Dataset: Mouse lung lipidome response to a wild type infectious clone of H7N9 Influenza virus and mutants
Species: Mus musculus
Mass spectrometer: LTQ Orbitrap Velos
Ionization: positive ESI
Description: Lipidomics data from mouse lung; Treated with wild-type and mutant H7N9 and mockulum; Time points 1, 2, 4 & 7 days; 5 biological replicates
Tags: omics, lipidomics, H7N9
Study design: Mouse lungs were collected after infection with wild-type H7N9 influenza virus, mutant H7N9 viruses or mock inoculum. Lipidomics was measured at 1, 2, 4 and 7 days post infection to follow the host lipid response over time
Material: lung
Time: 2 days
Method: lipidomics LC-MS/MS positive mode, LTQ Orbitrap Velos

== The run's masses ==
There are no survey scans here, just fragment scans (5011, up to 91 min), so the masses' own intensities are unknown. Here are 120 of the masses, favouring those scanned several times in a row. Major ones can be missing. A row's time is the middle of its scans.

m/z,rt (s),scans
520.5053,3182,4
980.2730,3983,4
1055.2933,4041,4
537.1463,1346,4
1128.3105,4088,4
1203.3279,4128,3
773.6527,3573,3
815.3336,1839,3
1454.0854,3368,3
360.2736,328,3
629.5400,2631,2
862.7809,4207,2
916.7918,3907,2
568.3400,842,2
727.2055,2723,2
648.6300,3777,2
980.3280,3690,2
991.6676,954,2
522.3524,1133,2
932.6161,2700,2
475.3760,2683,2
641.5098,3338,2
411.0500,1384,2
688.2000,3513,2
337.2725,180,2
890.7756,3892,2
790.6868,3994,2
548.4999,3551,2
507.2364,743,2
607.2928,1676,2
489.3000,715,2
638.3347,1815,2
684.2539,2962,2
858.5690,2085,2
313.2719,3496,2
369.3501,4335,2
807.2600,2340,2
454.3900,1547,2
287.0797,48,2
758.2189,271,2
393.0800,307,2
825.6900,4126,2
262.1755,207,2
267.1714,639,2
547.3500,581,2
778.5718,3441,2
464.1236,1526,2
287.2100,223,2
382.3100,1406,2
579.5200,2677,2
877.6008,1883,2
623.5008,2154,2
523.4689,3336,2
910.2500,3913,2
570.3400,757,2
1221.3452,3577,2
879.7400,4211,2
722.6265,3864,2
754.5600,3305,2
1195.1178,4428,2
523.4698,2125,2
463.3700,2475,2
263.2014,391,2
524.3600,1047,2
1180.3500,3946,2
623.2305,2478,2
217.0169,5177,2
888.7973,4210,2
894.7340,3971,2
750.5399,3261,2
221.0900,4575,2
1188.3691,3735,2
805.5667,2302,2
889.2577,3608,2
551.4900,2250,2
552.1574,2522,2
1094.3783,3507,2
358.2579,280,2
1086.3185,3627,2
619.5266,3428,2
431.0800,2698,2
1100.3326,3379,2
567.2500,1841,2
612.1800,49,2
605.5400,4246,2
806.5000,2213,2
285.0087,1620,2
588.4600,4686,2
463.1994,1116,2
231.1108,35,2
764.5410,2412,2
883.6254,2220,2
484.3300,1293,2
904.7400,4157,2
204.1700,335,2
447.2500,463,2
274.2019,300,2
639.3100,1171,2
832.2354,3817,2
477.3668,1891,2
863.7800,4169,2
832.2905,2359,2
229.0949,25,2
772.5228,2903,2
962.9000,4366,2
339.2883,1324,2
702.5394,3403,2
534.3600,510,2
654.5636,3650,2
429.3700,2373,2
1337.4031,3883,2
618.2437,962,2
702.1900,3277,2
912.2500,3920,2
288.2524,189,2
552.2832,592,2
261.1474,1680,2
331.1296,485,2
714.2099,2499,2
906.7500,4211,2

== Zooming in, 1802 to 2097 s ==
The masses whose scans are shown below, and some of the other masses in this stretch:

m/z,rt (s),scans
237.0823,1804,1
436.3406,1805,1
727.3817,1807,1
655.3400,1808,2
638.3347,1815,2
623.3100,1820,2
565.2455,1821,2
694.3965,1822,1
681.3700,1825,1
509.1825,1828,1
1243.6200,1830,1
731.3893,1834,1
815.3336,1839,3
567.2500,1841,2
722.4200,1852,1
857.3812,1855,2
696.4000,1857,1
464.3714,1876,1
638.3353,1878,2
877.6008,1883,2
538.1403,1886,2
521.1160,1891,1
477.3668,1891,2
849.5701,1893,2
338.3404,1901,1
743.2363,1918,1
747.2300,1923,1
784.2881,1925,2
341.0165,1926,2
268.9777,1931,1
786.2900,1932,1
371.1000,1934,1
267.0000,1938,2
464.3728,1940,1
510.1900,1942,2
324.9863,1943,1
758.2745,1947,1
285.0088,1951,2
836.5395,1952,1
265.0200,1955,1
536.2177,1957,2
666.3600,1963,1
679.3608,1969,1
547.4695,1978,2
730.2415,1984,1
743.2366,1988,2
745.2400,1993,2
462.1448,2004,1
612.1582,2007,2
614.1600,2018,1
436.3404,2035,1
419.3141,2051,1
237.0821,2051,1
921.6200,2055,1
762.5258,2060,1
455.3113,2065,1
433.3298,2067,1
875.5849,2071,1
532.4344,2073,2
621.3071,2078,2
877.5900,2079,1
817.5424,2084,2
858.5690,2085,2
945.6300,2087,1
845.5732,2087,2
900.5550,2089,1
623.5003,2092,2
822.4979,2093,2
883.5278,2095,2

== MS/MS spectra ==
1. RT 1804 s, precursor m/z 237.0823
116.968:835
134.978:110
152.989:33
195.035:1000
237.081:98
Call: Reads as inorganic or metal-containing ion. (p = 0.93)

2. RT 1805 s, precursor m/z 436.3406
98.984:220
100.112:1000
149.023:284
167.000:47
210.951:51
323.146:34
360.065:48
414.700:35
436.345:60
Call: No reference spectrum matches. Formula candidates: C26H46NO4+, score 0.59. If right, neutral C26H45NO4, [M+H]+. Assuming C26H46NO4+: peaks explained: 149.023 C8H5O3+, 100.112 C6H14N+.

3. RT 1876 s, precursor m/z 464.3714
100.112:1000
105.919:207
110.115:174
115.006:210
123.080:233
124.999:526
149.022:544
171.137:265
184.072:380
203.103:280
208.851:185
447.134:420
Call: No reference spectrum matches. No confident formula. Fragments with one fitting formula: 123.080 C8H11O+, 100.112 C6H14N+.

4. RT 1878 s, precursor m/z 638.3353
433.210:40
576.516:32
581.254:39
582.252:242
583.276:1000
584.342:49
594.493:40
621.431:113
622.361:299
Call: Best ion formula, uncertain: C33H54NO7P2+. Another ion of the same compound would help confirm this. Much of the strong signal is not assigned to this ion.

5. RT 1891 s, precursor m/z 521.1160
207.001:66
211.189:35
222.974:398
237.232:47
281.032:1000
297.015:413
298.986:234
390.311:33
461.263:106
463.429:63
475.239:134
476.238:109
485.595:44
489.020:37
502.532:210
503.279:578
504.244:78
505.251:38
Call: C26H26BrN4O3+; most likely C26H25BrN4O3 as [M+H]+. No structure assigned.

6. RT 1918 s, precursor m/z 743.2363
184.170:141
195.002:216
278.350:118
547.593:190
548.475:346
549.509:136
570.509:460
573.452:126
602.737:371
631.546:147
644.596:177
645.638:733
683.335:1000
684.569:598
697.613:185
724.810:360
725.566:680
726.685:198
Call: Best ion formula, uncertain: C33H43O19+. Much of the strong signal is not assigned to this ion.

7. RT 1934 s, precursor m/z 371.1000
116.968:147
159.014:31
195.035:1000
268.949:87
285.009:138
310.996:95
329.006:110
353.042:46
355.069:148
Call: Reads as siloxane background ion. A better scan would help confirm this. (p = 0.93)

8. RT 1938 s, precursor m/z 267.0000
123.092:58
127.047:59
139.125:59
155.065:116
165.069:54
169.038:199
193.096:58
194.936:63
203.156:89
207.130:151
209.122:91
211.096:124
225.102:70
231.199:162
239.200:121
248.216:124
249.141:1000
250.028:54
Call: Reads as inorganic or metal-containing ion. A better scan would help confirm this. (p = 0.55)

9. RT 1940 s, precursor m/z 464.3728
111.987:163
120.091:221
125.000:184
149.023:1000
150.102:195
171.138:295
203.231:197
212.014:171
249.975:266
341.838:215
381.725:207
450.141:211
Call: Best ion formula, uncertain: C28H50NO4+. A better scan would help confirm this.

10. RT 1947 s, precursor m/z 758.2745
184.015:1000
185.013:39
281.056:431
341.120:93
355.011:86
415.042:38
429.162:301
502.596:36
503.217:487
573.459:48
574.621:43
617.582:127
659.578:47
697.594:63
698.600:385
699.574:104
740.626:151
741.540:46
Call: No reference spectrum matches. Formula candidates: C39H45NNaO13+, score 0.14.

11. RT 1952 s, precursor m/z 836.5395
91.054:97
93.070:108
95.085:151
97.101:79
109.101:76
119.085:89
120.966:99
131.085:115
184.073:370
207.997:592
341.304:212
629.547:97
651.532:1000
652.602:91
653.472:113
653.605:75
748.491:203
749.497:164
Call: Tentatively the lipid PS 40:6 (C46H78NO10P, [M+H]+). (p = 0.67).
Assigned peaks: 91.054: C7H7+; 93.070: C7H9+; 95.085: C7H11+; 97.101: C7H13+; 109.101: C8H13+; 119.085: C9H11+; 131.085: C10H11+; 184.073: C5H15NO4P+; 341.304: C21H41O3+; 629.547: C41H73O4+; 652.602: C44H78NO2+; 748.491: C42H71NO8P+ (loss of C4H8O2)

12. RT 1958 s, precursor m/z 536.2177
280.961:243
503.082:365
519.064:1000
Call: Reads as siloxane background ion. A better scan would help confirm this. (p = 0.93)

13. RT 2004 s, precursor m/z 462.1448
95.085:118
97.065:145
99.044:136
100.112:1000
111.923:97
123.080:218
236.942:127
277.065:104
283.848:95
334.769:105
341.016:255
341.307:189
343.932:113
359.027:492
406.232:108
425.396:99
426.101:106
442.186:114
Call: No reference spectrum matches. No confident formula. Fragments with one fitting formula: 123.080 C8H11O+, 100.112 C6H14N+, 99.044 C5H7O2+, 97.065 C6H9O+, 95.085 C7H11+.

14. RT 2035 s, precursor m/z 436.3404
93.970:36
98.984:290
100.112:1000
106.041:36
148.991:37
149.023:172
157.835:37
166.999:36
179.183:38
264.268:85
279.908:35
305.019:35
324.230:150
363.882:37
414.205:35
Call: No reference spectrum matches. Formula candidates: C26H46NO4+, score 0.38. Fragments with one fitting formula: 100.112 C6H14N+.

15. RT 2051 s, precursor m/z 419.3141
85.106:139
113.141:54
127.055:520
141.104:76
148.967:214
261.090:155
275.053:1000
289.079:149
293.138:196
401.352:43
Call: The ion is C26H43O4+. A better scan would help confirm this. Much of the strong signal is not assigned to this ion.

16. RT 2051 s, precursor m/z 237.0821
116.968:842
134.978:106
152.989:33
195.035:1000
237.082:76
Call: Reads as inorganic or metal-containing ion. (p = 0.93)

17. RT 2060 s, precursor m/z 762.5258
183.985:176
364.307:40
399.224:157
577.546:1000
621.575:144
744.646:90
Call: Best ion formula, uncertain: C40H77NO10P+. A better scan would help confirm this. (p = 0.88)

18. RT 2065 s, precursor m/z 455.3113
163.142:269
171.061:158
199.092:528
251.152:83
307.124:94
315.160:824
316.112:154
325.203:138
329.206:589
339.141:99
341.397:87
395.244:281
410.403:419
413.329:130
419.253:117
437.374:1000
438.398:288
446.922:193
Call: Best ion formula, uncertain: C27H44NaO4+. A better scan would help confirm this.

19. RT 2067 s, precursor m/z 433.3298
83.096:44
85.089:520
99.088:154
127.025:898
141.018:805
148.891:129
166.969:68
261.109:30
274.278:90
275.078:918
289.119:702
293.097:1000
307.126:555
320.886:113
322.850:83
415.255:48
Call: Best ion formula, uncertain: C27H45O4+. Another ion of the same compound would help confirm this. Much of the strong signal is not assigned to this ion.

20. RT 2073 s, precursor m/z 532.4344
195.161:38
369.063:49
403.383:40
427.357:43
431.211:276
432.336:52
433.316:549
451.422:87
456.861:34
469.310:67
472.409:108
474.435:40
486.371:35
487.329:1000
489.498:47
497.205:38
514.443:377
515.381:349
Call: Best ion formula, uncertain: C33H58NO4+. Much of the strong signal is not assigned to this ion.

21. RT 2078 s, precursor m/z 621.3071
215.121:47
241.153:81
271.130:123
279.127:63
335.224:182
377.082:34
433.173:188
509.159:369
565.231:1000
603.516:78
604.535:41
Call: The ion is C33H51O7P2+. A better scan would help confirm this. Much of the strong signal is not assigned to this ion.

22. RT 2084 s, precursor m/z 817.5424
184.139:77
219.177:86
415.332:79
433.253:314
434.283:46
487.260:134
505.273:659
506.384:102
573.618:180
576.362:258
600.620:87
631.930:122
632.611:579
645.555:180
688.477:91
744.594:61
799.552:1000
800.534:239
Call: Best ion formula, uncertain: C48H73N4O7+. Another ion of the same compound would help confirm this. Much of the strong signal is not assigned to this ion.

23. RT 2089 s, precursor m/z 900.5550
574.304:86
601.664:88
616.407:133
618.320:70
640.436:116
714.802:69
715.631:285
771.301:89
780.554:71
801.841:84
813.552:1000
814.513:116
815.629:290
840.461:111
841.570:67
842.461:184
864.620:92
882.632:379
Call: The ion is C47H83NO13P+. Another ion of the same compound would help confirm this.

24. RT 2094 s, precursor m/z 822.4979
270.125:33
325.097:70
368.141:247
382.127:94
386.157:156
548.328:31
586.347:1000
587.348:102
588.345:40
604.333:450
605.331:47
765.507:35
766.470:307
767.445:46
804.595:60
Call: C48H69N3NaO7+; most likely C48H69N3O7 as [M+Na]+. No structure assigned. A better scan would help confirm this. (p = 0.83).
Structure candidates for C48H69N3O7 [M+Na]+, most likely first: CC(C)(C)c1cc(Cn2c(=O)n(Cc3cc(C(C)(C)C)c(O)c(C(C)(C)C)c3)c(=O)n(Cc3cc(C(C)(C)C)c(O)c(C(C)(C)CO)c3)c2=O)cc(C(C)(C)C)c1O (in silico), p=0.05; CC(C)(C)c1cc(Cn2c(=O)n(Cc3cc(C(C)(C)C)c(O)c(C(C)(C)C)c3)c(=O)n(C(O)c3cc(C(C)(C)C)c(O)c(C(C)(C)C)c3)c2=O)cc(C(C)(C)C)c1O (in silico), p=0.03; CC(C)(C)c1cc(Cn2c(=O)n(Cc3cc(C(C)(C)C)c(O)c(C(C)(C)C)c3)c(=O)n(Cc3cc(C(C)(C)C)c(O)c(C(C)(C)C)c3O)c2=O)cc(C(C)(C)C)c1O (in silico), p=0.03; other, p=0.89
Assigned peaks: 382.127: C21H20NO6+; 604.333: C33H47N3NaO6+

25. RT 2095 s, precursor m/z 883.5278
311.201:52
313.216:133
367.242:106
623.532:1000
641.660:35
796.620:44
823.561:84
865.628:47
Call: Probably PI 38:6, C47H79O13P, as [M+H]+. A better scan would help confirm this. (p = 0.90).
Assigned peaks: 311.201: C21H27O2+; 313.216: C21H29O2+; 367.242: C28H31+

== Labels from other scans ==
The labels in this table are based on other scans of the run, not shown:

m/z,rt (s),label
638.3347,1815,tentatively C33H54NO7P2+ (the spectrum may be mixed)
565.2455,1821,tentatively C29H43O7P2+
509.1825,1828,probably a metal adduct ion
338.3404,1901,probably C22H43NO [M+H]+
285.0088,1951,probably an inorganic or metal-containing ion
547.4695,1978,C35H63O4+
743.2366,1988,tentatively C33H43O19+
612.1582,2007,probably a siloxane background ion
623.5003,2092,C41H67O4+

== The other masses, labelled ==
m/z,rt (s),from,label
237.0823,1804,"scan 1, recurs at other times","probably an inorganic or metal-containing ion (perhaps background, or a peak's tail)"
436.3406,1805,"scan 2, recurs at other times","unknown (perhaps background, or a peak's tail)"
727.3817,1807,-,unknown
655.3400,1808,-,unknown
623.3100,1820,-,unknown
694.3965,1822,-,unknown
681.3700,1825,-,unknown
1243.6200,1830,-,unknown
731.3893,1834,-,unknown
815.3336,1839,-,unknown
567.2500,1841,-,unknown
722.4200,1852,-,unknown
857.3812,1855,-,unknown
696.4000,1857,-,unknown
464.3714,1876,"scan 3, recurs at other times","unknown (perhaps background, or a peak's tail)"
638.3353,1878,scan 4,tentatively C33H54NO7P2+ (the spectrum may be mixed)
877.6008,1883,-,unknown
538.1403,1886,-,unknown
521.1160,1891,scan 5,probably C26H25BrN4O3 [M+H]+
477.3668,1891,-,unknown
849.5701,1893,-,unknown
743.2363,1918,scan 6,tentatively C33H43O19+ (the spectrum may be mixed)
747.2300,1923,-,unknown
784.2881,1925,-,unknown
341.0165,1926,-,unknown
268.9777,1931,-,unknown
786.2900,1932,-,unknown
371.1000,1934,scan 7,probably a siloxane background ion
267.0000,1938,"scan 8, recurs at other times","probably an inorganic or metal-containing ion (perhaps background, or a peak's tail)"
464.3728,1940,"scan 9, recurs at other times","tentatively C28H50NO4+ (perhaps background, or a peak's tail)"
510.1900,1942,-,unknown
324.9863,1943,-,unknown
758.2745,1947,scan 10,unknown
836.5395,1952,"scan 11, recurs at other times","tentatively PS 40:6, C46H78NO10P [M+H]+ (perhaps background, or a peak's tail)"
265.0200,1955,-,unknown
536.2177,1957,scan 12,probably a siloxane background ion
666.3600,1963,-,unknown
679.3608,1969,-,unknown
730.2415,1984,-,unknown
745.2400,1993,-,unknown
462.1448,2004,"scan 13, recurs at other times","unknown (perhaps background, or a peak's tail)"
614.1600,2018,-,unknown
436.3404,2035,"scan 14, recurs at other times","unknown (perhaps background, or a peak's tail)"
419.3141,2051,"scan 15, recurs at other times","probably C26H43O4+ (the spectrum may be mixed) (perhaps background, or a peak's tail)"
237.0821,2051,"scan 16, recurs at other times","probably an inorganic or metal-containing ion (perhaps background, or a peak's tail)"
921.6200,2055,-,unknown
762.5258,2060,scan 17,tentatively C40H77NO10P+
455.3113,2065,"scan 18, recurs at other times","tentatively C27H44NaO4+ (perhaps background, or a peak's tail)"
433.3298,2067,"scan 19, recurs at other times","tentatively C27H45O4+ (the spectrum may be mixed) (perhaps background, or a peak's tail)"
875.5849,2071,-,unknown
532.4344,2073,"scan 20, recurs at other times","tentatively C33H58NO4+ (the spectrum may be mixed) (perhaps background, or a peak's tail)"
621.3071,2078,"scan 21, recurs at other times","probably C33H51O7P2+ (the spectrum may be mixed) (perhaps background, or a peak's tail)"
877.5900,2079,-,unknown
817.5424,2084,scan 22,tentatively C48H73N4O7+ (the spectrum may be mixed)
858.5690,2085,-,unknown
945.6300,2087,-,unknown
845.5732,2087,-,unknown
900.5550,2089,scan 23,probably C47H83NO13P+
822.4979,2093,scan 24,probably C48H69N3O7 [M+Na]+
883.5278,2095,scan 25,"likely PI 38:6, C47H79O13P [M+H]+"